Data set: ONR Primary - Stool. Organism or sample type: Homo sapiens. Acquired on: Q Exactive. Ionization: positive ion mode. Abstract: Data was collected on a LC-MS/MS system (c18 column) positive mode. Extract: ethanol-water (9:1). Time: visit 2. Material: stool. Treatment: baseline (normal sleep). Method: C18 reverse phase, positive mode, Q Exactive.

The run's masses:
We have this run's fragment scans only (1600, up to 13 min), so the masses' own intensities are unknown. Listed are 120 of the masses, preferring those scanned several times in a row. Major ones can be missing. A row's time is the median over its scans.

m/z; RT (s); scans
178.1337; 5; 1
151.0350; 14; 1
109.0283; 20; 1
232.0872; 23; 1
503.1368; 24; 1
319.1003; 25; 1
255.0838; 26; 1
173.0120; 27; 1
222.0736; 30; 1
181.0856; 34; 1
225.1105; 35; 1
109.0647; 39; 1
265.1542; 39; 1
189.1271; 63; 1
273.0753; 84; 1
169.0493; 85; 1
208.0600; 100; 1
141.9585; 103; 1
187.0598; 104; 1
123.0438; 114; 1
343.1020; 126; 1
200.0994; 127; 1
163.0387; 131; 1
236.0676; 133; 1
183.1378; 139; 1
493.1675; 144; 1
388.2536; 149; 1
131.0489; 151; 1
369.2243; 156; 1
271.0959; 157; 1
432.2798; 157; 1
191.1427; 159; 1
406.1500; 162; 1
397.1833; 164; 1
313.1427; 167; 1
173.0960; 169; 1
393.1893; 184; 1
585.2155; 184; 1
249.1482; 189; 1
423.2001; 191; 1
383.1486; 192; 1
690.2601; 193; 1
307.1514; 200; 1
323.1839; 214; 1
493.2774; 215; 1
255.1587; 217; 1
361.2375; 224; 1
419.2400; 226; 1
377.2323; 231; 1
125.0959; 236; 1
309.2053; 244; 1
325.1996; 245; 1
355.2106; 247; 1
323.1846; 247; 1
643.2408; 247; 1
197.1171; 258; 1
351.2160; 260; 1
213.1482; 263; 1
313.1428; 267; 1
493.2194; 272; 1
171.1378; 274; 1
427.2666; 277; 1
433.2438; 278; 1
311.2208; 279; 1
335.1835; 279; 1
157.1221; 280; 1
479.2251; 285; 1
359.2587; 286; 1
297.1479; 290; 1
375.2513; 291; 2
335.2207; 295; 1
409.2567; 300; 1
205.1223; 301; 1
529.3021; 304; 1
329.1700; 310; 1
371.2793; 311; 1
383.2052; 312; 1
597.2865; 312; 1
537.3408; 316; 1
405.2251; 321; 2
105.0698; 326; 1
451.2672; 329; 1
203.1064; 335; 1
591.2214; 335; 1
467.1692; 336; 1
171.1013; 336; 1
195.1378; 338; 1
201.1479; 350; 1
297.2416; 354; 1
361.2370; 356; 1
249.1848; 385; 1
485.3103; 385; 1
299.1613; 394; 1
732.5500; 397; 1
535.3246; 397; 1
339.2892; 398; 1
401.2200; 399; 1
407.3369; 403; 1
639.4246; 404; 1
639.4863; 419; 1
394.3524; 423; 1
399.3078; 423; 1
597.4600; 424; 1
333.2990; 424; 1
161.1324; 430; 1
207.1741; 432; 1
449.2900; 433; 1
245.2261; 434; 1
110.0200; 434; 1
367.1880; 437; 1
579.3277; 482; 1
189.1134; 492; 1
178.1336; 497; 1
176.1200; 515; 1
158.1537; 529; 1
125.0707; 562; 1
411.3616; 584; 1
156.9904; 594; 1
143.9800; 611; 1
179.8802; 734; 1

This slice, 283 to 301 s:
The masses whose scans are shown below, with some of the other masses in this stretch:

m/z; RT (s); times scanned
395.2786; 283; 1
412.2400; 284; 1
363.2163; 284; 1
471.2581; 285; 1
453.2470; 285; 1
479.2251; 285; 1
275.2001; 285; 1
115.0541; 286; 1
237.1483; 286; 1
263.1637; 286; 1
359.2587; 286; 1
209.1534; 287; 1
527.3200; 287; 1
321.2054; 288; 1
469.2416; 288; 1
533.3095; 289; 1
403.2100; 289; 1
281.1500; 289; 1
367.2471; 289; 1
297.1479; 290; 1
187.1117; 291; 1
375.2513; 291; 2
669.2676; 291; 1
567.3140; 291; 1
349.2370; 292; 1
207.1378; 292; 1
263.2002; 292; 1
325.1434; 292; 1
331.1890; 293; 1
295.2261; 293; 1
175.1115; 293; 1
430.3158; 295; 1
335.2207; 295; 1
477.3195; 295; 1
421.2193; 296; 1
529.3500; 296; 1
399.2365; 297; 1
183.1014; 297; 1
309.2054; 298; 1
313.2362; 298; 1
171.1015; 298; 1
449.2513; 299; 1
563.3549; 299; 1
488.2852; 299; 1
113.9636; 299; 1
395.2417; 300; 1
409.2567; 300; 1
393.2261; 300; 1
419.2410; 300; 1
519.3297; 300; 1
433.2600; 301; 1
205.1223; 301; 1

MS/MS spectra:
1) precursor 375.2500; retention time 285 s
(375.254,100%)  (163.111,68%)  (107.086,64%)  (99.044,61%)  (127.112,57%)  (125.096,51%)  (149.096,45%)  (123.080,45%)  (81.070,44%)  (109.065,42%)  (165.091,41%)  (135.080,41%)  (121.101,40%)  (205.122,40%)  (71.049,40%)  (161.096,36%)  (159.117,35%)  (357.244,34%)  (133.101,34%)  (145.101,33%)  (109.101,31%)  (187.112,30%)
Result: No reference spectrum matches. Ranked ion formulas (unconfirmed): C21H36NaO4+, score 0.13. Small ions: 165.091 C10H13O2+, 163.111 C11H15O+, 161.096 C11H13O+, 159.117 C12H15+, 145.101 C11H13+, 135.080 C9H11O+, 133.101 C10H13+, 127.112 C8H15O+, 125.096 C8H13O+, 123.080 C8H11O+, 121.101 C9H13+, 109.101 C8H13+, 109.065 C7H9O+, 107.086 C8H11+, 99.044 C5H7O2+, 81.070 C6H9+, 71.049 C4H7O+.

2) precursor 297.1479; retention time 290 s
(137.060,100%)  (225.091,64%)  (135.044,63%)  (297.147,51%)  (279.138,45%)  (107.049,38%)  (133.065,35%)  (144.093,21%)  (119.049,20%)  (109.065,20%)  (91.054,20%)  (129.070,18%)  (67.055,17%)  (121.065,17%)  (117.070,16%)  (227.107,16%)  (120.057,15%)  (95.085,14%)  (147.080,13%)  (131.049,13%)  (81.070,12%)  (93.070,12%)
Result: The ion is C19H21O3+. A better scan would help confirm this.
Annotated peaks: m/z 67.055 C5H7+; m/z 81.070 C6H9+; m/z 91.054 C7H7+; m/z 93.070 C7H9+; m/z 95.085 C7H11+; m/z 107.049 C7H7O+ loss of C12H14O2; m/z 109.065 C7H9O+ loss of C12H12O2; m/z 117.070 C9H9+ loss of C10H12O3; m/z 119.049 C8H7O+ loss of C11H14O2; m/z 120.057 C8H8O+•; m/z 121.065 C8H9O+ loss of C11H12O2; m/z 129.070 C10H9+ loss of C9H12O3; m/z 131.049 C9H7O+ loss of C10H14O2; m/z 133.065 C9H9O+ loss of C10H12O2; m/z 135.044 C8H7O2+ loss of C11H14O; m/z 137.060 C8H9O2+ loss of C11H12O; m/z 144.093 C11H12+•; m/z 147.080 C10H11O+ loss of C9H10O2; m/z 225.091 C15H13O2+ loss of C4H8O; m/z 227.107 C15H15O2+ loss of C4H6O; m/z 279.138 C19H19O2+ loss of H2O; m/z 297.147 C19H21O3+ (precursor)

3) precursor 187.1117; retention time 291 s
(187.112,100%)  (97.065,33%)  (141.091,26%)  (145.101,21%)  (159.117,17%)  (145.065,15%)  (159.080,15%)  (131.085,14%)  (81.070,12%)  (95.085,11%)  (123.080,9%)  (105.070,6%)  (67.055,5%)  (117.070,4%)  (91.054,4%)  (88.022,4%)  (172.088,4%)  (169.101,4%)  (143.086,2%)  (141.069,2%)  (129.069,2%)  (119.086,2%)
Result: The ion is C13H15O+.
Annotated peaks: m/z 67.055 C5H7+ loss of C8H8O; m/z 81.070 C6H9+ loss of C7H6O; m/z 91.054 C7H7+ loss of C6H8O; m/z 95.085 C7H11+ loss of C6H4O; m/z 97.065 C6H9O+ loss of C7H6; m/z 105.070 C8H9+ loss of C5H6O; m/z 117.070 C9H9+ loss of C4H6O; m/z 119.086 C9H11+ loss of C4H4O; m/z 123.080 C8H11O+ loss of C5H4; m/z 129.069 C10H9+ loss of C3H6O; m/z 131.085 C10H11+ loss of C3H4O; m/z 141.069 C11H9+ loss of C2H6O; m/z 143.086 C11H11+ loss of C2H4O; m/z 145.065 C10H9O+ loss of C3H6; m/z 145.101 C11H13+ loss of C2H2O; m/z 159.080 C11H11O+ loss of C2H4; m/z 159.117 C12H15+ loss of CO; m/z 169.101 C13H13+ loss of H2O; m/z 172.088 C12H12O+•; m/z 187.112 C13H15O+ (precursor)

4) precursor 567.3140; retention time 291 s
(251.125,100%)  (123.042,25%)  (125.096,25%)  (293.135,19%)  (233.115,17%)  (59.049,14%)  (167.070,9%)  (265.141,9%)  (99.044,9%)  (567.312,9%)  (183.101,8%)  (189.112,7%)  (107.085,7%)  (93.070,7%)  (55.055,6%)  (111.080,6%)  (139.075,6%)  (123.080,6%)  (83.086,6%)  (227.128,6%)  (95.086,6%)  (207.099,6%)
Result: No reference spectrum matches. Ranked ion formulas (unconfirmed): C28H48NaO10+, score 0.14. Small ions: 125.096 C8H13O+, 123.080 C8H11O+, 111.080 C7H11O+, 107.085 C8H11+, 99.044 C5H7O2+, 95.086 C7H11+, 93.070 C7H9+, 83.086 C6H11+, 59.049 C3H7O+, 55.055 C4H7+.

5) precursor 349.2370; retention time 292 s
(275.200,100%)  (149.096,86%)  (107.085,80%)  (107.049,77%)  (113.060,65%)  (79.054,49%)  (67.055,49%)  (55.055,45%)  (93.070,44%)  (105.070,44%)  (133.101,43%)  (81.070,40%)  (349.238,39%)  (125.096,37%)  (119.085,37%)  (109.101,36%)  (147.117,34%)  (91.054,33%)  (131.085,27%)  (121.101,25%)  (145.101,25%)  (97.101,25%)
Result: The ion is C21H33O4+.
Annotated peaks: m/z 55.055 C4H7+; m/z 67.055 C5H7+; m/z 79.054 C6H7+; m/z 81.070 C6H9+; m/z 91.054 C7H7+; m/z 93.070 C7H9+; m/z 97.101 C7H13+; m/z 105.070 C8H9+; m/z 107.049 C7H7O+; m/z 107.085 C8H11+; m/z 109.101 C8H13+; m/z 113.060 C6H9O2+; m/z 119.085 C9H11+; m/z 121.101 C9H13+; m/z 125.096 C8H13O+; m/z 131.085 C10H11+; m/z 133.101 C10H13+; m/z 145.101 C11H13+; m/z 147.117 C11H15+; m/z 149.096 C10H13O+; m/z 275.200 C18H27O2+ loss of C3H6O2; m/z 349.238 C21H33O4+ (precursor)

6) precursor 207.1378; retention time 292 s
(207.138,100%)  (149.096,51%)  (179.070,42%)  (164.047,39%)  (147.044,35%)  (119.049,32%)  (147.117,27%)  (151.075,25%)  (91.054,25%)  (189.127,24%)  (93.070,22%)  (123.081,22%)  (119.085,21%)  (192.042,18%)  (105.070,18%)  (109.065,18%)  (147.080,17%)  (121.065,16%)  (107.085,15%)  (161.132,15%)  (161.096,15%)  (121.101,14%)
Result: The ion is C13H19O2+.
Annotated peaks: m/z 91.054 C7H7+ loss of C6H12O2; m/z 93.070 C7H9+ loss of C6H10O2; m/z 105.070 C8H9+ loss of C5H10O2; m/z 107.085 C8H11+ loss of C5H8O2; m/z 109.065 C7H9O+ loss of C6H10O; m/z 119.049 C8H7O+ loss of C5H12O; m/z 119.085 C9H11+ loss of C4H8O2; m/z 121.065 C8H9O+ loss of C5H10O; m/z 121.101 C9H13+ loss of C4H6O2; m/z 123.081 C8H11O+ loss of C5H8O; m/z 147.080 C10H11O+ loss of C3H8O; m/z 147.117 C11H15+ loss of C2H4O2; m/z 149.096 C10H13O+ loss of C3H6O; m/z 151.075 C9H11O2+ loss of C4H8; m/z 161.096 C11H13O+ loss of C2H6O; m/z 161.132 C12H17+ loss of CH2O2; m/z 189.127 C13H17O+ loss of H2O; m/z 207.138 C13H19O2+ (precursor)

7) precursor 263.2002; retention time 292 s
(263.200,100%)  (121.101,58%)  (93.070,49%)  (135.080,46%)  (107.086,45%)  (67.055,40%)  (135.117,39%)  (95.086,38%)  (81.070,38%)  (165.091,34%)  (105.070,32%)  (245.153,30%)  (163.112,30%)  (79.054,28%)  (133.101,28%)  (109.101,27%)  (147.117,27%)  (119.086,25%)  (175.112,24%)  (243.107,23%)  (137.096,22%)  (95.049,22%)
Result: The ion is C17H27O2+.
Annotated peaks: m/z 67.055 C5H7+ loss of C12H20O2; m/z 79.054 C6H7+ loss of C11H20O2; m/z 81.070 C6H9+ loss of C11H18O2; m/z 93.070 C7H9+ loss of C10H18O2; m/z 95.049 C6H7O+ loss of C11H20O; m/z 95.086 C7H11+ loss of C10H16O2; m/z 105.070 C8H9+ loss of C9H18O2; m/z 107.086 C8H11+ loss of C9H16O2; m/z 109.101 C8H13+ loss of C9H14O2; m/z 119.086 C9H11+ loss of C8H16O2; m/z 121.101 C9H13+ loss of C8H14O2; m/z 133.101 C10H13+ loss of C7H14O2; m/z 135.080 C9H11O+ loss of C8H16O; m/z 135.117 C10H15+ loss of C7H12O2; m/z 137.096 C9H13O+ loss of C8H14O; m/z 147.117 C11H15+ loss of C6H12O2; m/z 163.112 C11H15O+ loss of C6H12O; m/z 165.091 C10H13O2+ loss of C7H14; m/z 175.112 C12H15O+ loss of C5H12O; m/z 263.200 C17H27O2+ (precursor)

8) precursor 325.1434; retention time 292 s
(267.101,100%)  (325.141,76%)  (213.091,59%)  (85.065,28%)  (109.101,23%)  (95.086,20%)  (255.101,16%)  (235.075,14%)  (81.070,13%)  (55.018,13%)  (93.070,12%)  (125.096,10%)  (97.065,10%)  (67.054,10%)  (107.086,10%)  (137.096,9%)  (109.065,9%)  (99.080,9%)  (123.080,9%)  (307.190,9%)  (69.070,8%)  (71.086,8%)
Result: Likely formula C20H20O4 ([M+H]+, ion C20H21O4+).
Annotated peaks: m/z 55.018 C3H3O+; m/z 67.054 C5H7+; m/z 69.070 C5H9+; m/z 71.086 C5H11+; m/z 81.070 C6H9+; m/z 85.065 C5H9O+; m/z 93.070 C7H9+; m/z 95.086 C7H11+; m/z 97.065 C6H9O+; m/z 99.080 C6H11O+; m/z 107.086 C8H11+; m/z 109.065 C7H9O+; m/z 109.101 C8H13+; m/z 123.080 C8H11O+; m/z 125.096 C8H13O+; m/z 137.096 C9H13O+ loss of C11H8O3; m/z 213.091 C14H13O2+ loss of C6H8O2; m/z 235.075 C16H11O2+ loss of C4H10O2; m/z 255.101 C16H15O3+ loss of C4H6O; m/z 267.101 C17H15O3+ loss of C3H6O; m/z 325.141 C20H21O4+ (precursor)

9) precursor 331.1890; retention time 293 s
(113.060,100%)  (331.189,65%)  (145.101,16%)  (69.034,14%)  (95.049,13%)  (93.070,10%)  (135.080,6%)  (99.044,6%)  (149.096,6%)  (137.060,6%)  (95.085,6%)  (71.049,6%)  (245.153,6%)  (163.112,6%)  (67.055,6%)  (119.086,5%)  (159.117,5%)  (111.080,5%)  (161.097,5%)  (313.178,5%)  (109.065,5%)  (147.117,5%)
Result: Best ion formula, uncertain: C20H27O4+.
Annotated peaks: m/z 67.055 C5H7+; m/z 69.034 C4H5O+; m/z 71.049 C4H7O+; m/z 93.070 C7H9+; m/z 95.049 C6H7O+; m/z 95.085 C7H11+; m/z 99.044 C5H7O2+; m/z 109.065 C7H9O+; m/z 111.080 C7H11O+; m/z 113.060 C6H9O2+; m/z 119.086 C9H11+; m/z 135.080 C9H11O+ loss of C11H16O3; m/z 137.060 C8H9O2+ loss of C12H18O2; m/z 145.101 C11H13+ loss of C9H14O4; m/z 147.117 C11H15+ loss of C9H12O4; m/z 149.096 C10H13O+ loss of C10H14O3; m/z 159.117 C12H15+ loss of C8H12O4; m/z 161.097 C11H13O+ loss of C9H14O3; m/z 163.112 C11H15O+ loss of C9H12O3; m/z 245.153 C16H21O2+ loss of C4H6O2; m/z 331.189 C20H27O4+ (precursor)

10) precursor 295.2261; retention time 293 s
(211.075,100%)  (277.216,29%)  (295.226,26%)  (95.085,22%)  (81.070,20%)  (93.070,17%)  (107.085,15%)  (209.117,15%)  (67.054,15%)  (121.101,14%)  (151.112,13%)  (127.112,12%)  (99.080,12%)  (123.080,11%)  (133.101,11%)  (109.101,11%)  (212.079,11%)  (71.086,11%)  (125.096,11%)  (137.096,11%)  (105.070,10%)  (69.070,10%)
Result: Likely formula C18H30O3 ([M+H]+, ion C18H31O3+).
Annotated peaks: m/z 67.054 C5H7+; m/z 69.070 C5H9+; m/z 71.086 C5H11+; m/z 81.070 C6H9+; m/z 93.070 C7H9+; m/z 95.085 C7H11+; m/z 99.080 C6H11O+ loss of C12H20O2; m/z 105.070 C8H9+ loss of C10H22O3; m/z 107.085 C8H11+ loss of C10H20O3; m/z 109.101 C8H13+ loss of C10H18O3; m/z 121.101 C9H13+ loss of C9H18O3; m/z 123.080 C8H11O+ loss of C10H20O2; m/z 125.096 C8H13O+ loss of C10H18O2; m/z 127.112 C8H15O+ loss of C10H16O2; m/z 133.101 C10H13+ loss of C8H18O3; m/z 137.096 C9H13O+ loss of C9H18O2; m/z 151.112 C10H15O+ loss of C8H16O2; m/z 209.117 C12H17O3+ loss of C6H14; m/z 277.216 C18H29O2+ loss of H2O; m/z 295.226 C18H31O3+ (precursor)

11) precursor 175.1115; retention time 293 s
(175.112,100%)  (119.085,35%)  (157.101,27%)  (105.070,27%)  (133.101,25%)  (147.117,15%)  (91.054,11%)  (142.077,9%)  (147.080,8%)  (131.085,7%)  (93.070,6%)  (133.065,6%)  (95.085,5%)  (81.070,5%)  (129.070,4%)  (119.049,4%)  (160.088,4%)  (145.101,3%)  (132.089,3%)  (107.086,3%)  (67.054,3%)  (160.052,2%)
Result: The ion is C12H15O+.
Annotated peaks: m/z 67.054 C5H7+ loss of C7H8O; m/z 81.070 C6H9+ loss of C6H6O; m/z 91.054 C7H7+ loss of C5H8O; m/z 93.070 C7H9+ loss of C5H6O; m/z 95.085 C7H11+ loss of C5H4O; m/z 105.070 C8H9+ loss of C4H6O; m/z 107.086 C8H11+ loss of C4H4O; m/z 119.049 C8H7O+ loss of C4H8; m/z 119.085 C9H11+ loss of C3H4O; m/z 129.070 C10H9+ loss of C2H6O; m/z 131.085 C10H11+ loss of C2H4O; m/z 133.065 C9H9O+ loss of C3H6; m/z 133.101 C10H13+ loss of C2H2O; m/z 142.077 C11H10+•; m/z 145.101 C11H13+ loss of CH2O; m/z 147.080 C10H11O+ loss of C2H4; m/z 147.117 C11H15+ loss of CO; m/z 157.101 C12H13+ loss of H2O; m/z 160.088 C11H12O+•; m/z 175.112 C12H15O+ (precursor)

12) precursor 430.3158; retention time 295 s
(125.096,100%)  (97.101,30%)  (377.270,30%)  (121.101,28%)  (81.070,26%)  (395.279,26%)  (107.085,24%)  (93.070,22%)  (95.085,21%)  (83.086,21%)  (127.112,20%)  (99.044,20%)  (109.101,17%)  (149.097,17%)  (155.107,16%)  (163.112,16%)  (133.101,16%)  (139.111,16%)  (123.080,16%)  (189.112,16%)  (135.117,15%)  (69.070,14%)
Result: Likely formula C23H40O6 ([M+NH4]+, ion C23H44NO6+).
Annotated peaks: m/z 69.070 C5H9+; m/z 81.070 C6H9+; m/z 83.086 C6H11+; m/z 93.070 C7H9+; m/z 95.085 C7H11+; m/z 97.101 C7H13+; m/z 99.044 C5H7O2+; m/z 107.085 C8H11+; m/z 109.101 C8H13+; m/z 121.101 C9H13+; m/z 123.080 C8H11O+; m/z 125.096 C8H13O+; m/z 127.112 C8H15O+; m/z 133.101 C10H13+; m/z 135.117 C10H15+; m/z 139.111 C9H15O+; m/z 149.097 C10H13O+; m/z 155.107 C9H15O2+; m/z 163.112 C11H15O+; m/z 189.112 C9H17O4+; m/z 395.279 C23H39O5+ loss of H2O + NH3

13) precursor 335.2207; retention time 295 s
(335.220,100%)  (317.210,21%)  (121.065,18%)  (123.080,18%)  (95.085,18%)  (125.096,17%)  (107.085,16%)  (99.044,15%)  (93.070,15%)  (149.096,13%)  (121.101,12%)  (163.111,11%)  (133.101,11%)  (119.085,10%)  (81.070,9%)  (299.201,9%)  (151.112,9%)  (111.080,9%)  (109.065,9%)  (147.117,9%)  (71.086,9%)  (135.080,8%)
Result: The ion is C20H31O4+.
Annotated peaks: m/z 71.086 C5H11+; m/z 81.070 C6H9+; m/z 93.070 C7H9+; m/z 95.085 C7H11+; m/z 99.044 C5H7O2+; m/z 107.085 C8H11+; m/z 109.065 C7H9O+; m/z 111.080 C7H11O+; m/z 119.085 C9H11+; m/z 121.065 C8H9O+; m/z 121.101 C9H13+; m/z 123.080 C8H11O+; m/z 125.096 C8H13O+; m/z 133.101 C10H13+; m/z 135.080 C9H11O+; m/z 147.117 C11H15+ loss of C9H16O4; m/z 149.096 C10H13O+ loss of C10H18O3; m/z 151.112 C10H15O+ loss of C10H16O3; m/z 163.111 C11H15O+ loss of C9H16O3; m/z 299.201 C20H27O2+ loss of 2 H2O; m/z 317.210 C20H29O3+ loss of H2O; m/z 335.220 C20H31O4+ (precursor)

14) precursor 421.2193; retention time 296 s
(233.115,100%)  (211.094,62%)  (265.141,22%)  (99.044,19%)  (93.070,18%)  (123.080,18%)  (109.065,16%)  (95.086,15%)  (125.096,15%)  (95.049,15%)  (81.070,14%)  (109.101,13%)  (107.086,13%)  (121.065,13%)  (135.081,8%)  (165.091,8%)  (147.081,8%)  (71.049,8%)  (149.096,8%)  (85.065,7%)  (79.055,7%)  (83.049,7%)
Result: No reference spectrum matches. Ranked ion formulas (unconfirmed): C21H34NaO7+, score 0.26. Small ions: 165.091 C10H13O2+, 149.096 C10H13O+, 135.081 C9H11O+, 125.096 C8H13O+, 123.080 C8H11O+, 121.065 C8H9O+, 109.101 C8H13+, 109.065 C7H9O+, 107.086 C8H11+, 99.044 C5H7O2+, 95.086 C7H11+, 95.049 C6H7O+, 93.070 C7H9+, 85.065 C5H9O+, 83.049 C5H7O+, 81.070 C6H9+, 79.055 C6H7+, 71.049 C4H7O+.

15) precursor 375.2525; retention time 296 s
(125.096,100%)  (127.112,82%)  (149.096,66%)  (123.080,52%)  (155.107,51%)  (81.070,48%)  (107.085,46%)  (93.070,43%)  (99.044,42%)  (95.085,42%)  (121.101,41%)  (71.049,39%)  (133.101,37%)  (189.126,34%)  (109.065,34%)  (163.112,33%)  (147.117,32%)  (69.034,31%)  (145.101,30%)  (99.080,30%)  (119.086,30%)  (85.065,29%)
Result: Best ion formula, uncertain: C23H35O4+.
Annotated peaks: m/z 69.034 C4H5O+; m/z 71.049 C4H7O+; m/z 81.070 C6H9+; m/z 85.065 C5H9O+; m/z 93.070 C7H9+; m/z 95.085 C7H11+; m/z 99.044 C5H7O2+; m/z 99.080 C6H11O+; m/z 107.085 C8H11+; m/z 109.065 C7H9O+; m/z 119.086 C9H11+; m/z 121.101 C9H13+; m/z 123.080 C8H11O+; m/z 125.096 C8H13O+; m/z 127.112 C8H15O+; m/z 133.101 C10H13+; m/z 145.101 C11H13+; m/z 147.117 C11H15+; m/z 149.096 C10H13O+; m/z 155.107 C9H15O2+; m/z 163.112 C11H15O+; m/z 189.126 C13H17O+ loss of C10H18O3

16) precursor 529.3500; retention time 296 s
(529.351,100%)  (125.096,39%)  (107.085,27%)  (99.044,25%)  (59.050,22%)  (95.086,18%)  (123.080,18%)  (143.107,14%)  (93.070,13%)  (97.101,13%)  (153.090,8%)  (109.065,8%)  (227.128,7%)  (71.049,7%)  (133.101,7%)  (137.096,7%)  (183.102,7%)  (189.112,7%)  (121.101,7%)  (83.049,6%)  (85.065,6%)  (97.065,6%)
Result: Best ion formula, uncertain: C30H50NaO6+. Another ion of the same compound would help confirm this.
Annotated peaks: m/z 59.050 C3H7O+; m/z 71.049 C4H7O+; m/z 83.049 C5H7O+; m/z 85.065 C5H9O+; m/z 93.070 C7H9+; m/z 95.086 C7H11+; m/z 97.065 C6H9O+; m/z 97.101 C7H13+; m/z 99.044 C5H7O2+; m/z 107.085 C8H11+; m/z 109.065 C7H9O+; m/z 121.101 C9H13+; m/z 123.080 C8H11O+; m/z 125.096 C8H13O+; m/z 133.101 C10H13+; m/z 137.096 C9H13O+; m/z 143.107 C8H15O2+; m/z 153.090 C9H13O2+; m/z 183.102 C10H15O3+; m/z 189.112 C9H17O4+; m/z 227.128 C12H19O4+; m/z 529.351 C30H50NaO6+ (precursor)

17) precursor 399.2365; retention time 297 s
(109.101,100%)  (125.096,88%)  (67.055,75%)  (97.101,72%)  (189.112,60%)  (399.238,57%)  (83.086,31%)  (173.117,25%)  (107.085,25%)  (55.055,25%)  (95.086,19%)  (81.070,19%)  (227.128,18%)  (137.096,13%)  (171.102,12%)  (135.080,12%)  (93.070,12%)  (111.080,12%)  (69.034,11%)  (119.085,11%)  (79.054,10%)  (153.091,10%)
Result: Likely formula C21H34O7 ([M+H]+, ion C21H35O7+).
Annotated peaks: m/z 55.055 C4H7+; m/z 67.055 C5H7+; m/z 69.034 C4H5O+; m/z 79.054 C6H7+; m/z 81.070 C6H9+; m/z 83.086 C6H11+; m/z 93.070 C7H9+; m/z 95.086 C7H11+; m/z 97.101 C7H13+; m/z 107.085 C8H11+; m/z 109.101 C8H13+; m/z 111.080 C7H11O+; m/z 119.085 C9H11+; m/z 125.096 C8H13O+; m/z 135.080 C9H11O+; m/z 137.096 C9H13O+; m/z 153.091 C9H13O2+; m/z 171.102 C9H15O3+; m/z 173.117 C9H17O3+; m/z 189.112 C9H17O4+; m/z 227.128 C12H19O4+ loss of C9H16O3; m/z 399.238 C21H35O7+ (precursor)

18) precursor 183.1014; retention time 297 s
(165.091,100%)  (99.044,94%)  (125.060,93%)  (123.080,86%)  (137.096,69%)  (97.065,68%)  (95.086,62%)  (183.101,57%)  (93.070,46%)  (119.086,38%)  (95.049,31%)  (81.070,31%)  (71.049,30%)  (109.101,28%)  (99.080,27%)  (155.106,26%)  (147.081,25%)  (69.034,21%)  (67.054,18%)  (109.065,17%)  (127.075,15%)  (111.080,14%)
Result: The ion is C10H15O3+.
Annotated peaks: m/z 67.054 C5H7+ loss of C5H8O3; m/z 69.034 C4H5O+ loss of C6H10O2; m/z 71.049 C4H7O+ loss of C6H8O2; m/z 81.070 C6H9+ loss of C4H6O3; m/z 93.070 C7H9+ loss of C3H6O3; m/z 95.049 C6H7O+ loss of C4H8O2; m/z 95.086 C7H11+ loss of C3H4O3; m/z 97.065 C6H9O+ loss of C4H6O2; m/z 99.044 C5H7O2+ loss of C5H8O; m/z 99.080 C6H11O+ loss of C4H4O2; m/z 109.065 C7H9O+ loss of C3H6O2; m/z 109.101 C8H13+ loss of C2H2O3; m/z 111.080 C7H11O+ loss of C3H4O2; m/z 119.086 C9H11+ loss of CH2O2 + H2O; m/z 123.080 C8H11O+ loss of C2H4O2; m/z 125.060 C7H9O2+ loss of C3H6O; m/z 127.075 C7H11O2+ loss of C3H4O; m/z 137.096 C9H13O+ loss of CH2O2; m/z 147.081 C10H11O+ loss of 2 H2O; m/z 155.106 C9H15O2+ loss of CO; m/z 165.091 C10H13O2+ loss of H2O; m/z 183.101 C10H15O3+ (precursor)

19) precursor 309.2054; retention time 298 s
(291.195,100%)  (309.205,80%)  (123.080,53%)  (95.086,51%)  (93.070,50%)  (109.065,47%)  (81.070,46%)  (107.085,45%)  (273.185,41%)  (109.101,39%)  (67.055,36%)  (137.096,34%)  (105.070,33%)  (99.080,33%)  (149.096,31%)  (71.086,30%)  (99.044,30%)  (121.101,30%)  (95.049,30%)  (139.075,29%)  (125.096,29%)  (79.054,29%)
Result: The ion is C18H29O4+.
Annotated peaks: m/z 67.055 C5H7+; m/z 71.086 C5H11+; m/z 79.054 C6H7+; m/z 81.070 C6H9+; m/z 93.070 C7H9+; m/z 95.049 C6H7O+; m/z 95.086 C7H11+; m/z 99.044 C5H7O2+; m/z 99.080 C6H11O+; m/z 105.070 C8H9+; m/z 107.085 C8H11+; m/z 109.065 C7H9O+; m/z 109.101 C8H13+; m/z 121.101 C9H13+ loss of C9H16O4; m/z 123.080 C8H11O+ loss of C10H18O3; m/z 125.096 C8H13O+ loss of C10H16O3; m/z 137.096 C9H13O+ loss of C9H16O3; m/z 139.075 C8H11O2+ loss of C10H18O2; m/z 149.096 C10H13O+ loss of C8H16O3; m/z 273.185 C18H25O2+ loss of 2 H2O; m/z 291.195 C18H27O3+ loss of H2O; m/z 309.205 C18H29O4+ (precursor)

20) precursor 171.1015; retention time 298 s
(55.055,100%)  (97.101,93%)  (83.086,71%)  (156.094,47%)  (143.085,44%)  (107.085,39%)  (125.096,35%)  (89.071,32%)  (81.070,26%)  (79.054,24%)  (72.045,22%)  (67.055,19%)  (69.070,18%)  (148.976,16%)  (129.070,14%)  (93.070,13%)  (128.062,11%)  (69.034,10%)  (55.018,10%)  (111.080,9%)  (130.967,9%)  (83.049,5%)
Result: The ion is C9H15O3+. Likely class: Lactones.
Annotated peaks: m/z 55.018 C3H3O+ loss of C6H12O2; m/z 55.055 C4H7+ loss of C5H8O3; m/z 67.055 C5H7+ loss of C4H8O3; m/z 69.034 C4H5O+ loss of C5H10O2; m/z 69.070 C5H9+ loss of C4H6O3; m/z 79.054 C6H7+ loss of C3H8O3; m/z 81.070 C6H9+ loss of C3H6O3; m/z 83.049 C5H7O+ loss of C4H8O2; m/z 83.086 C6H11+ loss of C3H4O3; m/z 93.070 C7H9+ loss of C2H6O3; m/z 97.101 C7H13+ loss of C2H2O3; m/z 107.085 C8H11+ loss of CH2O2 + H2O; m/z 111.080 C7H11O+ loss of C2H4O2; m/z 125.096 C8H13O+ loss of CH2O2

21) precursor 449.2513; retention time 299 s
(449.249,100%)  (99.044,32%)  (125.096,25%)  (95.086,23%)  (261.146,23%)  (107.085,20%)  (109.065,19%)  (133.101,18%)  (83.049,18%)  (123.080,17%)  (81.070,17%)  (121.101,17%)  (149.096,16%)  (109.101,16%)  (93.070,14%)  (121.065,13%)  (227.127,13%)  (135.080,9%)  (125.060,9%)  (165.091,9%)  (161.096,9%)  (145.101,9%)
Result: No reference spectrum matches. Ranked ion formulas (unconfirmed): C23H38NaO7+, score 0.23. Small ions: 165.091 C10H13O2+, 149.096 C10H13O+, 145.101 C11H13+, 135.080 C9H11O+, 133.101 C10H13+, 125.096 C8H13O+, 125.060 C7H9O2+, 123.080 C8H11O+, 121.101 C9H13+, 121.065 C8H9O+, 109.101 C8H13+, 109.065 C7H9O+, 107.085 C8H11+, 99.044 C5H7O2+, 95.086 C7H11+, 93.070 C7H9+, 83.049 C5H7O+, 81.070 C6H9+.

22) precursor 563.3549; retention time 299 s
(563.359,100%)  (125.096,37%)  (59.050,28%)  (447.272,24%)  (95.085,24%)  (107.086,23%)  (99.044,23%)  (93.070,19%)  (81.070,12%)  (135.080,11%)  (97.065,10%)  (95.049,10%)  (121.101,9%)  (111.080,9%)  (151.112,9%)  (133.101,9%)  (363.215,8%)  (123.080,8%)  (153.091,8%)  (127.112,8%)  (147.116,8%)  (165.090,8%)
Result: Best ion formula, uncertain: C32H51O8+. A better scan would help confirm this.
Annotated peaks: m/z 59.050 C3H7O+; m/z 81.070 C6H9+; m/z 93.070 C7H9+; m/z 95.049 C6H7O+; m/z 95.085 C7H11+; m/z 97.065 C6H9O+; m/z 99.044 C5H7O2+; m/z 107.086 C8H11+; m/z 111.080 C7H11O+; m/z 121.101 C9H13+; m/z 123.080 C8H11O+; m/z 125.096 C8H13O+; m/z 127.112 C8H15O+; m/z 133.101 C10H13+; m/z 135.080 C9H11O+; m/z 147.116 C11H15+; m/z 151.112 C10H15O+; m/z 153.091 C9H13O2+; m/z 165.090 C10H13O2+; m/z 563.359 C32H51O8+ (precursor)

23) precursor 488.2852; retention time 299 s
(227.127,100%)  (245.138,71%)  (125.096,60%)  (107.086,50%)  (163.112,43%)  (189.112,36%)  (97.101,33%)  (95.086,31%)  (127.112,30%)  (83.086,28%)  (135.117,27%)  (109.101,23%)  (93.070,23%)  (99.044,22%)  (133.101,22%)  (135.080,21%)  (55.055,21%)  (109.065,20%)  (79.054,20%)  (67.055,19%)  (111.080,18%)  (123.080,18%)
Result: Best ion formula, uncertain: C24H42NO9+. Another ion of the same compound would help confirm this.
Annotated peaks: m/z 55.055 C4H7+; m/z 67.055 C5H7+; m/z 79.054 C6H7+; m/z 83.086 C6H11+; m/z 93.070 C7H9+; m/z 95.086 C7H11+; m/z 97.101 C7H13+; m/z 99.044 C5H7O2+; m/z 107.086 C8H11+; m/z 109.065 C7H9O+; m/z 109.101 C8H13+; m/z 111.080 C7H11O+; m/z 123.080 C8H11O+; m/z 125.096 C8H13O+; m/z 127.112 C8H15O+; m/z 133.101 C10H13+; m/z 135.080 C9H11O+; m/z 135.117 C10H15+; m/z 163.112 C11H15O+; m/z 189.112 C9H17O4+; m/z 227.127 C12H19O4+; m/z 245.138 C12H21O5+

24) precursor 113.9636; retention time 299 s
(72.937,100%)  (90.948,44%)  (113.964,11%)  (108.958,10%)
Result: Reads as iron adduct ion (FeC2H4NO+).

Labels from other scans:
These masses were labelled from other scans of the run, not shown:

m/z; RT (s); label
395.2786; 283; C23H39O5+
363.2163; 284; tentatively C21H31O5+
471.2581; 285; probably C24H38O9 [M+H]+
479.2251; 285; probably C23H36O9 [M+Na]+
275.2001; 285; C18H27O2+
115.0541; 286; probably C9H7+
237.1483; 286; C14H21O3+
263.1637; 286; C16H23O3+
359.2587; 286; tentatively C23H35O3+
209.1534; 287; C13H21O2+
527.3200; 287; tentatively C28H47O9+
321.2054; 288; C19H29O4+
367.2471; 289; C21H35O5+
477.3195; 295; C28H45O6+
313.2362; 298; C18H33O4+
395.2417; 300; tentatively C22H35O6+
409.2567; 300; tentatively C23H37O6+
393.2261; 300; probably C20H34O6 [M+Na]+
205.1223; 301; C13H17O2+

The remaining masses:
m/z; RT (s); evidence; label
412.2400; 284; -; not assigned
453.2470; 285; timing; probably [M+H-H2O]+ of the molecule that gives 471.2581 (C24H38O9)
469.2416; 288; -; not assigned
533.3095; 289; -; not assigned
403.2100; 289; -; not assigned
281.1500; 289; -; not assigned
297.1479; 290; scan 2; probably C19H21O3+
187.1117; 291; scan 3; C13H15O+
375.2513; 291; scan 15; tentatively C23H35O4+
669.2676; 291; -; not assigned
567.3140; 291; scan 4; not assigned
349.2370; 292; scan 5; C21H33O4+
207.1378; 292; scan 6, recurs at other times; C13H19O2+ (perhaps background, or a peak's tail)
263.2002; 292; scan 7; C17H27O2+
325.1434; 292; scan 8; probably C20H20O4 [M+H]+
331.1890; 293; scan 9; tentatively C20H27O4+
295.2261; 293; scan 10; probably C18H30O3 [M+H]+
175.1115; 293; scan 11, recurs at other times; C12H15O+ (perhaps background, or a peak's tail)
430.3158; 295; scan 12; probably C23H40O6 [M+NH4]+
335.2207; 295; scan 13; C20H31O4+
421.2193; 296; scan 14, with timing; probably [M+Na]+ of the molecule that gives 399.2365 (C21H34O7)
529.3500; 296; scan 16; tentatively C30H50NaO6+
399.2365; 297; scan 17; probably C21H34O7 [M+H]+
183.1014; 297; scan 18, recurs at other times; C10H15O3+ (perhaps background, or a peak's tail)
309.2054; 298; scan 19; C18H29O4+
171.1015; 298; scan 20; C9H15O3+
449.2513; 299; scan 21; not assigned
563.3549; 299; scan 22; tentatively C32H51O8+
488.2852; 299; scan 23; tentatively C24H42NO9+
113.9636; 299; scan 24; probably an iron adduct ion
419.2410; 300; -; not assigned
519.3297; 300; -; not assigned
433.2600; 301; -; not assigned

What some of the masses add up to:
- At 285 s, 2 masses probably come from one molecule, C24H38O9: 471.2581 [M+H]+ and 453.2470 [M+H-H2O]+.
- At 297 s, 2 masses probably come from one molecule, C21H34O7: 399.2365 [M+H]+ and 421.2193 [M+Na]+.